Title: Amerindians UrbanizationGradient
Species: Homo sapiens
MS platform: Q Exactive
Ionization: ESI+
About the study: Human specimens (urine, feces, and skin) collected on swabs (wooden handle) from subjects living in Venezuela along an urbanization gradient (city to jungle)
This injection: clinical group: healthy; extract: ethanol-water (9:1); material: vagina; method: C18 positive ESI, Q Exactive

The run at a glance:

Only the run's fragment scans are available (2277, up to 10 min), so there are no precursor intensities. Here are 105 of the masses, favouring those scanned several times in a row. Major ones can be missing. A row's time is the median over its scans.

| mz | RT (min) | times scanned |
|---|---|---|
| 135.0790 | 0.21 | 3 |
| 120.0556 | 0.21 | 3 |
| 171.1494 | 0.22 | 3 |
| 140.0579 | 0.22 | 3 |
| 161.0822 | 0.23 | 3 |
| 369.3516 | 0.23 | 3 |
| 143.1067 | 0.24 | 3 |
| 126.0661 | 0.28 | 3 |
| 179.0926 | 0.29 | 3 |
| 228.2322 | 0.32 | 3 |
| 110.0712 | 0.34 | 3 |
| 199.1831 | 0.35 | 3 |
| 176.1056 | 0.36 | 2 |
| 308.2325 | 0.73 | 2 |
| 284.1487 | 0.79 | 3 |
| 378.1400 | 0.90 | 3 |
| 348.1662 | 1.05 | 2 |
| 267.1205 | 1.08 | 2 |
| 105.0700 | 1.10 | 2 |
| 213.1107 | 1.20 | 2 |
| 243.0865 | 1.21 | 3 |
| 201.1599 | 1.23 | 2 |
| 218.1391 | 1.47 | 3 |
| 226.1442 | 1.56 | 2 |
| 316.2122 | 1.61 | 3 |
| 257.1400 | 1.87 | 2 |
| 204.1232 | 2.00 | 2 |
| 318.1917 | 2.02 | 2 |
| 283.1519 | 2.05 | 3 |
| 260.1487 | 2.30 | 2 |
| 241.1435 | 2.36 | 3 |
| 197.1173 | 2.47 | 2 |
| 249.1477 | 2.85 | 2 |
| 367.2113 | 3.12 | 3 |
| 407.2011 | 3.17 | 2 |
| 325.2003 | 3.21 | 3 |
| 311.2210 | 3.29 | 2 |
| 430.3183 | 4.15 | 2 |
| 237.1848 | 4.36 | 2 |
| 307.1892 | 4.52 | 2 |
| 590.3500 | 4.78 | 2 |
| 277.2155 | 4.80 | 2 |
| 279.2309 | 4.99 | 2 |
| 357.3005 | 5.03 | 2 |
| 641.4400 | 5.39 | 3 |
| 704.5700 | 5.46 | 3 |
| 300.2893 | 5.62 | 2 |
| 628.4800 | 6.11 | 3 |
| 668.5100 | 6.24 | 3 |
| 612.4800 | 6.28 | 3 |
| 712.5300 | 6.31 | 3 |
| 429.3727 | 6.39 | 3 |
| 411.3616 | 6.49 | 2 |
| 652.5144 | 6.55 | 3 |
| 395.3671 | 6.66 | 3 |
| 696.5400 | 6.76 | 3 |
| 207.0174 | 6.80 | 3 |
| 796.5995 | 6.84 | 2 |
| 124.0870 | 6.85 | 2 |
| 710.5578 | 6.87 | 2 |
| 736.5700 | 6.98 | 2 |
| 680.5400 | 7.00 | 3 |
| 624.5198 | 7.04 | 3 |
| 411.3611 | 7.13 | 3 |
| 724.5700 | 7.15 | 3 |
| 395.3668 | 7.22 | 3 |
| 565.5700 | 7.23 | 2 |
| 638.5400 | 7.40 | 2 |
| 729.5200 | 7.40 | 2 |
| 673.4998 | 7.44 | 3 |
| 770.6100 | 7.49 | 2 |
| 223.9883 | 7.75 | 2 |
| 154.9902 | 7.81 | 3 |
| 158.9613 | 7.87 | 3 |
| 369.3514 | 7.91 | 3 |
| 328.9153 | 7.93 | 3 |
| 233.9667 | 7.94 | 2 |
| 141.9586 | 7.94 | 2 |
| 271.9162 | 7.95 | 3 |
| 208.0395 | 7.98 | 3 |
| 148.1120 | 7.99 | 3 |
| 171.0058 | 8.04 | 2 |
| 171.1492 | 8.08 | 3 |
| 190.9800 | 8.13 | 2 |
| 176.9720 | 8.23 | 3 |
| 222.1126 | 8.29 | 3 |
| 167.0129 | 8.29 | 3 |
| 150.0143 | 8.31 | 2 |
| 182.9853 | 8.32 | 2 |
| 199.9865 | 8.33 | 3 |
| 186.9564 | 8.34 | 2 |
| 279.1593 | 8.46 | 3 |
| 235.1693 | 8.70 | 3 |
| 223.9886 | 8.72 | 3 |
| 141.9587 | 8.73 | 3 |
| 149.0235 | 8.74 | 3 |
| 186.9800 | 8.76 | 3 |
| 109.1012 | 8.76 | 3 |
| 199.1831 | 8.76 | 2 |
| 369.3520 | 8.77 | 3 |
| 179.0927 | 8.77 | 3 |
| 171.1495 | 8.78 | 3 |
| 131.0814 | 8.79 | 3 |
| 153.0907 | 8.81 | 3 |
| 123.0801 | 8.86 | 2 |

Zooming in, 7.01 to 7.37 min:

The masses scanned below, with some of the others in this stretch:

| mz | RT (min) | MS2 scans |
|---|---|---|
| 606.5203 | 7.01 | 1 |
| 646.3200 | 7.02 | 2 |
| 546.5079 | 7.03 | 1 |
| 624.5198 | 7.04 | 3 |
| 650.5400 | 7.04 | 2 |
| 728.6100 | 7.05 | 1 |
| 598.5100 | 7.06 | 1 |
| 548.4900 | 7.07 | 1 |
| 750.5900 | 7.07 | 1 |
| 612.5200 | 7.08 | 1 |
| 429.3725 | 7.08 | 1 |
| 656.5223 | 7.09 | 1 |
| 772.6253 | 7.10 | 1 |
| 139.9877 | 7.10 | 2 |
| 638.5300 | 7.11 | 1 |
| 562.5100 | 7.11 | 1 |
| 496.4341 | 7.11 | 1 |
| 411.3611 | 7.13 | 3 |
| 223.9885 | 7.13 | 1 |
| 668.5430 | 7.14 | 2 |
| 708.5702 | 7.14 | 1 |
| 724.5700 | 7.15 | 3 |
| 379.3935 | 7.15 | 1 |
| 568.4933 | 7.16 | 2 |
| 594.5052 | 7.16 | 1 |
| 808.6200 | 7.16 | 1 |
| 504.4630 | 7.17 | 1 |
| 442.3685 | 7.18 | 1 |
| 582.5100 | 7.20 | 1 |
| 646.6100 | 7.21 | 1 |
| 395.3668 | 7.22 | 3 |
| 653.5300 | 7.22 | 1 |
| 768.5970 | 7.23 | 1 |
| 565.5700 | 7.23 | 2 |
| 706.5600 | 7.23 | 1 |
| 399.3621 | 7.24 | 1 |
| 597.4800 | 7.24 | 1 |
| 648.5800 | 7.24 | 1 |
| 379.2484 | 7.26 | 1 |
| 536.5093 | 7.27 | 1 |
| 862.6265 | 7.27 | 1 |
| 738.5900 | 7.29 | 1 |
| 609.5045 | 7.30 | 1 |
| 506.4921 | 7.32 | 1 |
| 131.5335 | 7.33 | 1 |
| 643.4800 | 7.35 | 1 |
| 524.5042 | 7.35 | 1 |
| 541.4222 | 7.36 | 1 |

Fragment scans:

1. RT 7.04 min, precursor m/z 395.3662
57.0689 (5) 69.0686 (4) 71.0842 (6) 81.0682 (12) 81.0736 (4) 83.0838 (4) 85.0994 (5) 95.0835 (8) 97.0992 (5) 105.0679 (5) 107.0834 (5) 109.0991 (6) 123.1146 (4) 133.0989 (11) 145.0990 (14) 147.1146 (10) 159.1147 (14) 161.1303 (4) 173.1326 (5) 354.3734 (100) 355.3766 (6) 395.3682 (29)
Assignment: The ion is C29H47+. A better scan would help confirm this. Some main peaks are unassigned, so the spectrum may be mixed.

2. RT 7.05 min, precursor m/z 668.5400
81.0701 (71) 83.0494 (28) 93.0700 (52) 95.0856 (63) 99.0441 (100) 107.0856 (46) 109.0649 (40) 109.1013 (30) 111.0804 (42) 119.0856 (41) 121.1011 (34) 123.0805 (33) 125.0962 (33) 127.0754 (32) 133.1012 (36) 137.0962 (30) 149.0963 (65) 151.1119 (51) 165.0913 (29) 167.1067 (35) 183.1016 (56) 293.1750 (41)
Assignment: Low-mass fragments fit 119.0856 C9H11+, 109.1013 C8H13+, 107.0856 C8H11+, 95.0856 C7H11+, 93.0700 C7H9+, 83.0494 C5H7O+, 81.0701 C6H9+.

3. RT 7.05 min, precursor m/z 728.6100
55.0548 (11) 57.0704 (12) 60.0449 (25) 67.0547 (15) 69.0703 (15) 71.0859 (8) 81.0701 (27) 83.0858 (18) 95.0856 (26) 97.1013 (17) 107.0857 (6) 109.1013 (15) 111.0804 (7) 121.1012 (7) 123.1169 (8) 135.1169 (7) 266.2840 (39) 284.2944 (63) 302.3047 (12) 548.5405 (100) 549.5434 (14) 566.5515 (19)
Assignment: Low-mass fragments fit 135.1169 C10H15+, 123.1169 C9H15+, 109.1013 C8H13+, 107.0857 C8H11+, 97.1013 C7H13+, 95.0856 C7H11+, 83.0858 C6H11+, 81.0701 C6H9+, 71.0859 C5H11+, 69.0703 C5H9+, 67.0547 C5H7+, 60.0449 C2H6NO+, 57.0704 C4H9+, 55.0548 C4H7+. Ranked ion formulas (unconfirmed): C46H83NO3P+, score 0.10.

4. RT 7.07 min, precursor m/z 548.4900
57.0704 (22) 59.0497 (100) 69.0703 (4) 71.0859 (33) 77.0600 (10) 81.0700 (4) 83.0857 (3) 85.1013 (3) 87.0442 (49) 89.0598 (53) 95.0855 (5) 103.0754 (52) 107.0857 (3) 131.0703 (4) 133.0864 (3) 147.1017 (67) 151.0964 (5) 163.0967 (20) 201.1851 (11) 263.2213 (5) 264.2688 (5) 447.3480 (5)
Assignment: Low-mass fragments fit 89.0598 C4H9O2+, 87.0442 C4H7O2+, 77.0600 C3H9O2+, 71.0859 C5H11+, 59.0497 C3H7O+, 57.0704 C4H9+. Ranked ion formulas (unconfirmed): C31H66NO6+, score 0.32.

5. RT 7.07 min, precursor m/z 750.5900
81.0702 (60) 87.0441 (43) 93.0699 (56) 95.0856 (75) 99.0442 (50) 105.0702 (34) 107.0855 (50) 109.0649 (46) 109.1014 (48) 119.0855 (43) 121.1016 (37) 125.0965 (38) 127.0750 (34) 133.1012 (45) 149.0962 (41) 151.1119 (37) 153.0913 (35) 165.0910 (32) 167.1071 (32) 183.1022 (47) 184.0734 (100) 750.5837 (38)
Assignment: Low-mass fragments fit 119.0855 C9H11+, 109.1014 C8H13+, 107.0855 C8H11+, 105.0702 C8H9+, 95.0856 C7H11+, 93.0699 C7H9+, 87.0441 C4H7O2+, 81.0702 C6H9+.

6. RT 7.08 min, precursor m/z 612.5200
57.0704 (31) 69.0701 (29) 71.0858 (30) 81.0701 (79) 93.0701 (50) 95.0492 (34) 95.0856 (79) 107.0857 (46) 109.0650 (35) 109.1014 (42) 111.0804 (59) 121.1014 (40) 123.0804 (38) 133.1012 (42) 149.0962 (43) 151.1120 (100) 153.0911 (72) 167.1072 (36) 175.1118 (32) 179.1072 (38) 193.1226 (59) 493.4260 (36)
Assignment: Tentative composition C36H70NO6+. This ion alone may not settle the call.
Fragment ions: m/z 57.0704 C4H9+; m/z 69.0701 C5H9+; m/z 71.0858 C5H11+; m/z 81.0701 C6H9+; m/z 93.0701 C7H9+; m/z 95.0492 C6H7O+; m/z 95.0856 C7H11+; m/z 107.0857 C8H11+; m/z 109.0650 C7H9O+; m/z 109.1014 C8H13+; m/z 111.0804 C7H11O+; m/z 149.0962 C10H13O+; m/z 151.1120 C10H15O+; m/z 153.0911 C9H13O2+; m/z 167.1072 C10H15O2+; m/z 175.1118 C12H15O+; m/z 179.1072 C11H15O2+; m/z 193.1226 C12H17O2+; m/z 493.4260 C31H57O4+ (C5H13NO2 lost)

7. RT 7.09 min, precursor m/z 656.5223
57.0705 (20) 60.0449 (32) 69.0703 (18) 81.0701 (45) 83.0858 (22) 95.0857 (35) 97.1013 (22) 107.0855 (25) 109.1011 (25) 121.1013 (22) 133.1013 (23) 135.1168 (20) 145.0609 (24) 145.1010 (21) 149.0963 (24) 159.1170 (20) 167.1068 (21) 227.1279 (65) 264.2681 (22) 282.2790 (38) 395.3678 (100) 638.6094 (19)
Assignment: Low-mass fragments fit 159.1170 C12H15+, 145.1010 C11H13+, 145.0609 C5H9N2O3+, 135.1168 C10H15+, 109.1011 C8H13+, 107.0855 C8H11+, 97.1013 C7H13+, 95.0857 C7H11+, 83.0858 C6H11+, 81.0701 C6H9+, 69.0703 C5H9+, 60.0449 C2H6NO+, 57.0705 C4H9+. Ranked ion formulas (unconfirmed): C41H70NO5+, score 0.34; C36H70N3O7+, score 0.09.

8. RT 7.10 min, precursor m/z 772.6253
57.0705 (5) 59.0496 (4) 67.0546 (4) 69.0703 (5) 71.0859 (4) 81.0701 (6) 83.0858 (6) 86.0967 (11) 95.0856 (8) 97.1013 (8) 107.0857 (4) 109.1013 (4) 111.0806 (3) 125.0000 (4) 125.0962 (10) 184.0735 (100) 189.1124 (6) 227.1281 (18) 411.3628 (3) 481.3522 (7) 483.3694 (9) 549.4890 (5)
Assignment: ether phosphatidylcholine; PC O-36:2; C44H86NO7P; [M+H]+.
Fragment ions: m/z 57.0705 C4H9+; m/z 69.0703 C5H9+; m/z 71.0859 C5H11+; m/z 81.0701 C6H9+; m/z 83.0858 C6H11+; m/z 86.0967 C5H12N+; m/z 95.0856 C7H11+; m/z 97.1013 C7H13+; m/z 107.0857 C8H11+; m/z 109.1013 C8H13+; m/z 125.0000 C2H6O4P+; m/z 184.0735 C5H15NO4P+; m/z 189.1124 C9H17O4+; m/z 227.1281 C12H19O4+; m/z 549.4890 C35H65O4+

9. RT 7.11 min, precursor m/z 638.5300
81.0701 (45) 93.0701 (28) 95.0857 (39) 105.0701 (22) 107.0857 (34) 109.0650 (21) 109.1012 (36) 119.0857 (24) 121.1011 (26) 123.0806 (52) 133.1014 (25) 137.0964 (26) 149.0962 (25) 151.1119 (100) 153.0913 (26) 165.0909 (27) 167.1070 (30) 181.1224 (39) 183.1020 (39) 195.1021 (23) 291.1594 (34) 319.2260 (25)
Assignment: Low-mass fragments fit 137.0964 C9H13O+, 119.0857 C9H11+, 109.1012 C8H13+, 107.0857 C8H11+, 105.0701 C8H9+, 95.0857 C7H11+, 93.0701 C7H9+, 81.0701 C6H9+.

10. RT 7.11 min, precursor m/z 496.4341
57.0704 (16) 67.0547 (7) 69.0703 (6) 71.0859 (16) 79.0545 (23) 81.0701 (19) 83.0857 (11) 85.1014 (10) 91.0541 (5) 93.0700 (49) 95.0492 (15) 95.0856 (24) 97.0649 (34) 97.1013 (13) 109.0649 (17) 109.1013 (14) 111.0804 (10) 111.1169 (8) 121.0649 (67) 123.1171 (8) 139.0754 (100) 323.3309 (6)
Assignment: Ranked ion formulas (unconfirmed): C30H58NO4+, score 0.63. Under C30H58NO4+: fragment formulas: 323.3309 C22H43O+, 139.0754 C8H11O2+, 123.1171 C9H15+, 121.0649 C8H9O+, 111.1169 C8H15+, 111.0804 C7H11O+, 109.1013 C8H13+, 109.0649 C7H9O+, 97.1013 C7H13+, 97.0649 C6H9O+, 95.0856 C7H11+, 95.0492 C6H7O+, 93.0700 C7H9+, 91.0541 C7H7+, 85.1014 C6H13+, 83.0857 C6H11+, 81.0701 C6H9+, 79.0545 C6H7+, 71.0859 C5H11+, 69.0703 C5H9+, 67.0547 C5H7+, 57.0704 C4H9+.

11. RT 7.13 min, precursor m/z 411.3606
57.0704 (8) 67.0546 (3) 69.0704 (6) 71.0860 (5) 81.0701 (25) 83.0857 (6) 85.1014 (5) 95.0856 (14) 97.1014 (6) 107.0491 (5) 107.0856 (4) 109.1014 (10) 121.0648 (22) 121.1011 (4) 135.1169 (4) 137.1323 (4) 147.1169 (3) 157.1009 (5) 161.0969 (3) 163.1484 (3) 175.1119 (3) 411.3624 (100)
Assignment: The ion is C29H47O+.
Fragment ions: m/z 57.0704 C4H9+; m/z 67.0546 C5H7+; m/z 69.0704 C5H9+; m/z 71.0860 C5H11+; m/z 81.0701 C6H9+; m/z 83.0857 C6H11+; m/z 85.1014 C6H13+; m/z 95.0856 C7H11+; m/z 97.1014 C7H13+; m/z 107.0491 C7H7O+; m/z 107.0856 C8H11+; m/z 109.1014 C8H13+; m/z 121.0648 C8H9O+; m/z 135.1169 C10H15+; m/z 137.1323 C10H17+; m/z 147.1169 C11H15+; m/z 157.1009 C12H13+; m/z 161.0969 C11H13O+; m/z 163.1484 C12H19+; m/z 175.1119 C12H15O+; m/z 411.3624 C29H47O+ (precursor)

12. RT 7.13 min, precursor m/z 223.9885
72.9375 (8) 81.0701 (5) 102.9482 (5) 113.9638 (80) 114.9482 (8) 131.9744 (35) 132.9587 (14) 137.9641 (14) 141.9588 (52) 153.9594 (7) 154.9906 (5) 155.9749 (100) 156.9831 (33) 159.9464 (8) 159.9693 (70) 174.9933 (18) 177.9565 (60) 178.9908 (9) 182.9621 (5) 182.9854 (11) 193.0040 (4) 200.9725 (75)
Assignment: Likely inorganic or metal-containing ion.

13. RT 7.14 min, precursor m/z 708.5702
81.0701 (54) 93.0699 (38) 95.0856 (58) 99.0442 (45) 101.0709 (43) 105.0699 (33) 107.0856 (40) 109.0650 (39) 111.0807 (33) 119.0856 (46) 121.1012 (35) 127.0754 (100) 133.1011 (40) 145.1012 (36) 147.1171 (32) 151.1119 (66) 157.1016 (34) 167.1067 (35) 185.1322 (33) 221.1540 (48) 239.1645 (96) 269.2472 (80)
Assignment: Low-mass fragments fit 157.1016 C12H13+, 147.1171 C11H15+, 145.1012 C11H13+, 119.0856 C9H11+, 111.0807 C7H11O+, 107.0856 C8H11+, 105.0699 C8H9+, 101.0709 C4H9N2O+, 95.0856 C7H11+, 93.0699 C7H9+, 81.0701 C6H9+.

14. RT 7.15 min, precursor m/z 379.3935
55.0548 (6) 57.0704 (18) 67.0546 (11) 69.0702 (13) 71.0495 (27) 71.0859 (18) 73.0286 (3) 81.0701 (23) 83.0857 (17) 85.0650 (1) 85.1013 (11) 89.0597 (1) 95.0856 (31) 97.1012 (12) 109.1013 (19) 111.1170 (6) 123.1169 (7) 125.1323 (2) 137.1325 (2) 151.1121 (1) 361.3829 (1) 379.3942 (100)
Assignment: The ion is C26H51O+.
Fragment ions: m/z 55.0548 C4H7+; m/z 57.0704 C4H9+; m/z 67.0546 C5H7+; m/z 69.0702 C5H9+; m/z 71.0495 C4H7O+; m/z 71.0859 C5H11+; m/z 81.0701 C6H9+; m/z 83.0857 C6H11+; m/z 85.0650 C5H9O+; m/z 85.1013 C6H13+; m/z 95.0856 C7H11+; m/z 97.1012 C7H13+; m/z 109.1013 C8H13+; m/z 111.1170 C8H15+; m/z 123.1169 C9H15+; m/z 125.1323 C9H17+; m/z 137.1325 C10H17+; m/z 379.3942 C26H51O+ (precursor)

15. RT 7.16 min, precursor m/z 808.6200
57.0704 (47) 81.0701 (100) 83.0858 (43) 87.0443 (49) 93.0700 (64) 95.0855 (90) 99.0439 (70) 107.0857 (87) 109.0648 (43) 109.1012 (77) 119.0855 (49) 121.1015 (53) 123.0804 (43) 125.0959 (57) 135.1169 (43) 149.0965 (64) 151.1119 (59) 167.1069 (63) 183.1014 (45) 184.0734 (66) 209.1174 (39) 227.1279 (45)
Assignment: Low-mass fragments fit 149.0965 C10H13O+, 135.1169 C10H15+, 119.0855 C9H11+, 109.1012 C8H13+, 107.0857 C8H11+, 95.0855 C7H11+, 93.0700 C7H9+, 87.0443 C4H7O2+, 83.0858 C6H11+, 81.0701 C6H9+, 57.0704 C4H9+.

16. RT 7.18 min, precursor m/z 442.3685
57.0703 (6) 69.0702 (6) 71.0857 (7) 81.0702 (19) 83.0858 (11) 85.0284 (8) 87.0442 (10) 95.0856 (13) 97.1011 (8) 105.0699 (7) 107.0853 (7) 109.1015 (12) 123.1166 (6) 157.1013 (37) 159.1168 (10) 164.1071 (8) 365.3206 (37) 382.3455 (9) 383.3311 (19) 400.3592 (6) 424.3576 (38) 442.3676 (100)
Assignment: The ion is C29H48NO2+.
Fragment ions: m/z 57.0703 C4H9+; m/z 69.0702 C5H9+; m/z 71.0857 C5H11+; m/z 81.0702 C6H9+; m/z 83.0858 C6H11+; m/z 85.0284 C4H5O2+; m/z 87.0442 C4H7O2+; m/z 95.0856 C7H11+; m/z 97.1011 C7H13+; m/z 105.0699 C8H9+; m/z 107.0853 C8H11+; m/z 109.1015 C8H13+; m/z 123.1166 C9H15+; m/z 157.1013 C12H13+; m/z 159.1168 C12H15+; m/z 164.1071 C10H14NO+; m/z 365.3206 C27H41+ (C2H7NO2 lost); m/z 382.3455 C27H44N+ (C2H4O2 lost); m/z 383.3311 C27H43O+ (C2H5NO lost); m/z 400.3592 C27H46NO+ (C2H2O lost); m/z 424.3576 C29H46NO+ (H2O lost); m/z 442.3676 C29H48NO2+ (precursor)

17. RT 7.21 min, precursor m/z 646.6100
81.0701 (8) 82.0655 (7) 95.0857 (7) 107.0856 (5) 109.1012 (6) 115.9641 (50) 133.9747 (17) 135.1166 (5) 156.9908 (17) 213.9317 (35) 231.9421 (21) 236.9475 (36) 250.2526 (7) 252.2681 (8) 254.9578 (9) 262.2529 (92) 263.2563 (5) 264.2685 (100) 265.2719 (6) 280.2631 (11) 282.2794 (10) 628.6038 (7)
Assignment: ceramide; Cer 42:3;O2; C42H79NO3; [M+H]+.
Fragment ions: m/z 81.0701 C6H9+; m/z 82.0655 C5H8N+; m/z 95.0857 C7H11+; m/z 107.0856 C8H11+; m/z 109.1012 C8H13+; m/z 135.1166 C10H15+; m/z 250.2526 C17H32N+; m/z 252.2681 C17H34N+; m/z 262.2529 C18H32N+; m/z 264.2685 C18H34N+; m/z 280.2631 C18H34NO+; m/z 282.2794 C18H36NO+; m/z 628.6038 C42H78NO2+ (H2O lost)

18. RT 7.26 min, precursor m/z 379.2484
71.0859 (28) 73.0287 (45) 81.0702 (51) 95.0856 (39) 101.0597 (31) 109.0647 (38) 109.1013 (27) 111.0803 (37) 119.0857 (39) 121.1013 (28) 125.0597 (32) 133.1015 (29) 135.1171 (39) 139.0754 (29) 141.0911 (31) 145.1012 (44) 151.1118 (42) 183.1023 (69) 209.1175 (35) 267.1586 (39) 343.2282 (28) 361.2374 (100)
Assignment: The ion is C22H35O5+.
Fragment ions: m/z 71.0859 C5H11+; m/z 73.0287 C3H5O2+; m/z 81.0702 C6H9+; m/z 95.0856 C7H11+; m/z 101.0597 C5H9O2+; m/z 109.0647 C7H9O+; m/z 109.1013 C8H13+; m/z 111.0803 C7H11O+; m/z 119.0857 C9H11+; m/z 125.0597 C7H9O2+; m/z 135.1171 C10H15+; m/z 139.0754 C8H11O2+; m/z 141.0911 C8H13O2+; m/z 145.1012 C11H13+; m/z 151.1118 C10H15O+; m/z 183.1023 C10H15O3+ (C12H20O2 lost); m/z 209.1175 C12H17O3+ (C10H18O2 lost); m/z 267.1586 C15H23O4+ (C7H12O lost); m/z 343.2282 C22H31O3+ (2 H2O lost); m/z 361.2374 C22H33O4+ (H2O lost)

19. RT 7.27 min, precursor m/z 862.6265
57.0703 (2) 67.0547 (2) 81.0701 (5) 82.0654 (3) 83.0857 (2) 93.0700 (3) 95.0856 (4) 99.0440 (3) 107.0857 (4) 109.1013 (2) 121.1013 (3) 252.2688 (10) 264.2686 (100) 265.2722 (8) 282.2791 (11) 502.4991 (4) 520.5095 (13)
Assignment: C46H87NO13, [M+H]+: Hex2Cer 18:1;O2/16:0 or an isomer (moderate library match).
Fragment ions: m/z 82.0654 C5H8N+; m/z 93.0700 C7H9+; m/z 95.0856 C7H11+; m/z 252.2688 C17H34N+; m/z 264.2686 C18H34N+; m/z 282.2791 C18H36NO+; m/z 502.4991 C34H64NO+; m/z 520.5095 C34H66NO2+

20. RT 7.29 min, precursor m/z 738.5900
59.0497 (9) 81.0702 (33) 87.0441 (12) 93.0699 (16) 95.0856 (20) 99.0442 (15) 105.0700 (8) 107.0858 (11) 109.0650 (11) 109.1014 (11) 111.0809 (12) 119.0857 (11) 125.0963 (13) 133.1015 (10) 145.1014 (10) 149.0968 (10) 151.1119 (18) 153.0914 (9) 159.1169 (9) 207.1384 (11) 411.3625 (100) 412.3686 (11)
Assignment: Low-mass fragments fit 159.1169 C12H15+, 149.0968 C10H13O+, 145.1014 C11H13+, 119.0857 C9H11+, 111.0809 C7H11O+, 109.1014 C8H13+, 109.0650 C7H9O+, 107.0858 C8H11+, 105.0700 C8H9+, 95.0856 C7H11+, 93.0699 C7H9+, 87.0441 C4H7O2+, 81.0702 C6H9+, 59.0497 C3H7O+.

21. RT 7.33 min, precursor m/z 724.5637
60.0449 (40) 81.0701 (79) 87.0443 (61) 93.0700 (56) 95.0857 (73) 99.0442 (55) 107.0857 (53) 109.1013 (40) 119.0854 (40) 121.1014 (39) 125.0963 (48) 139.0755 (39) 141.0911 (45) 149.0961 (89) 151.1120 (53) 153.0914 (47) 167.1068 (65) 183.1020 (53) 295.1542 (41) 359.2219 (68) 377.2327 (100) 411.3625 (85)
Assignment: Tentative composition C42H79NO6P+. This ion alone may not settle the call.
Fragment ions: m/z 60.0449 C2H6NO+; m/z 81.0701 C6H9+; m/z 87.0443 C4H7O2+; m/z 93.0700 C7H9+; m/z 95.0857 C7H11+; m/z 99.0442 C5H7O2+; m/z 107.0857 C8H11+; m/z 109.1013 C8H13+; m/z 119.0854 C9H11+; m/z 139.0755 C8H11O2+; m/z 141.0911 C8H13O2+; m/z 149.0961 C10H13O+; m/z 151.1120 C10H15O+; m/z 153.0914 C9H13O2+; m/z 167.1068 C10H15O2+; m/z 183.1020 C10H15O3+; m/z 411.3625 C29H47O+

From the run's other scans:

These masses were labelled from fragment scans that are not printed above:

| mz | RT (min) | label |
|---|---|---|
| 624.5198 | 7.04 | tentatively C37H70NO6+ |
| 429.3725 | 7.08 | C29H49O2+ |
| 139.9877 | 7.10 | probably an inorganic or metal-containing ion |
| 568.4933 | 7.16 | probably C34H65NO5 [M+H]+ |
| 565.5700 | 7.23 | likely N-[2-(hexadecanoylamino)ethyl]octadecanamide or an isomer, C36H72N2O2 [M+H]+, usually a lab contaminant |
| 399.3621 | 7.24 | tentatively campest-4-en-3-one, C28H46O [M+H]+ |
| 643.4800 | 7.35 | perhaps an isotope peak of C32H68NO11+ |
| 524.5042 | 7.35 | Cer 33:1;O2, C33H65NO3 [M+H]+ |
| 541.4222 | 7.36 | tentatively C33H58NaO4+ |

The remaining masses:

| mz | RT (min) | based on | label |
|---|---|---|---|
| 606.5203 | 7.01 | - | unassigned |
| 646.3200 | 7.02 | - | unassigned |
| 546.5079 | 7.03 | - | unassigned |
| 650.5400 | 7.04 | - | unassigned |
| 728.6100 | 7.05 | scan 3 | unassigned |
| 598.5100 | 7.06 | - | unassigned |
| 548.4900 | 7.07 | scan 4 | unassigned |
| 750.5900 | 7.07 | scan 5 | unassigned |
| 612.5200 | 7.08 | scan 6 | tentatively C36H70NO6+ |
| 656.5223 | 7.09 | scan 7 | unassigned |
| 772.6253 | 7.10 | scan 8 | PC O-36:2, C44H86NO7P [M+H]+ |
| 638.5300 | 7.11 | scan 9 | unassigned |
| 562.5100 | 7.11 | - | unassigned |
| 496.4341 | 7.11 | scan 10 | unassigned |
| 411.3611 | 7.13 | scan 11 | C29H47O+ |
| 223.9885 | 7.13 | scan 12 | probably an inorganic or metal-containing ion |
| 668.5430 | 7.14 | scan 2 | unassigned |
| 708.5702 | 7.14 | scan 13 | unassigned |
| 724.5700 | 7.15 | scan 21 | tentatively C42H79NO6P+ |
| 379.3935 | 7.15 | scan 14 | C26H51O+ |
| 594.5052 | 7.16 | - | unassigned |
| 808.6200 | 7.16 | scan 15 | unassigned |
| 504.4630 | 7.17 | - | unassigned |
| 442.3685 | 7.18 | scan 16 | C29H48NO2+ |
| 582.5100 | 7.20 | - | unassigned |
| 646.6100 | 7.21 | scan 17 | Cer 42:3;O2, C42H79NO3 [M+H]+ |
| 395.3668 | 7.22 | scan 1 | probably C29H47+ (the spectrum may be mixed) |
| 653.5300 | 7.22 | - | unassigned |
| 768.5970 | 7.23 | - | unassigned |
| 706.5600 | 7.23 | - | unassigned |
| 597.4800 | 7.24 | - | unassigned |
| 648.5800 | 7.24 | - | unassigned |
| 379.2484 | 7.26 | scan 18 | C22H35O5+ |
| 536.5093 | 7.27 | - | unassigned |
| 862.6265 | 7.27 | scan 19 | tentatively Hex2Cer 18:1;O2/16:0 or an isomer, C46H87NO13 [M+H]+ |
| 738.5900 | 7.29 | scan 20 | unassigned |
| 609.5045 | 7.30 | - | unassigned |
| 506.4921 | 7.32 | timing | probably [M+H-H2O]+ of the molecule that gives 524.5042 (Cer 33:1;O2) |
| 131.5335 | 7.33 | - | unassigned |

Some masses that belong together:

- At 7.35 min, 2 masses probably come from one molecule, Cer 33:1;O2 (C33H65NO3): 524.5042 [M+H]+ and 506.4921 [M+H-H2O]+.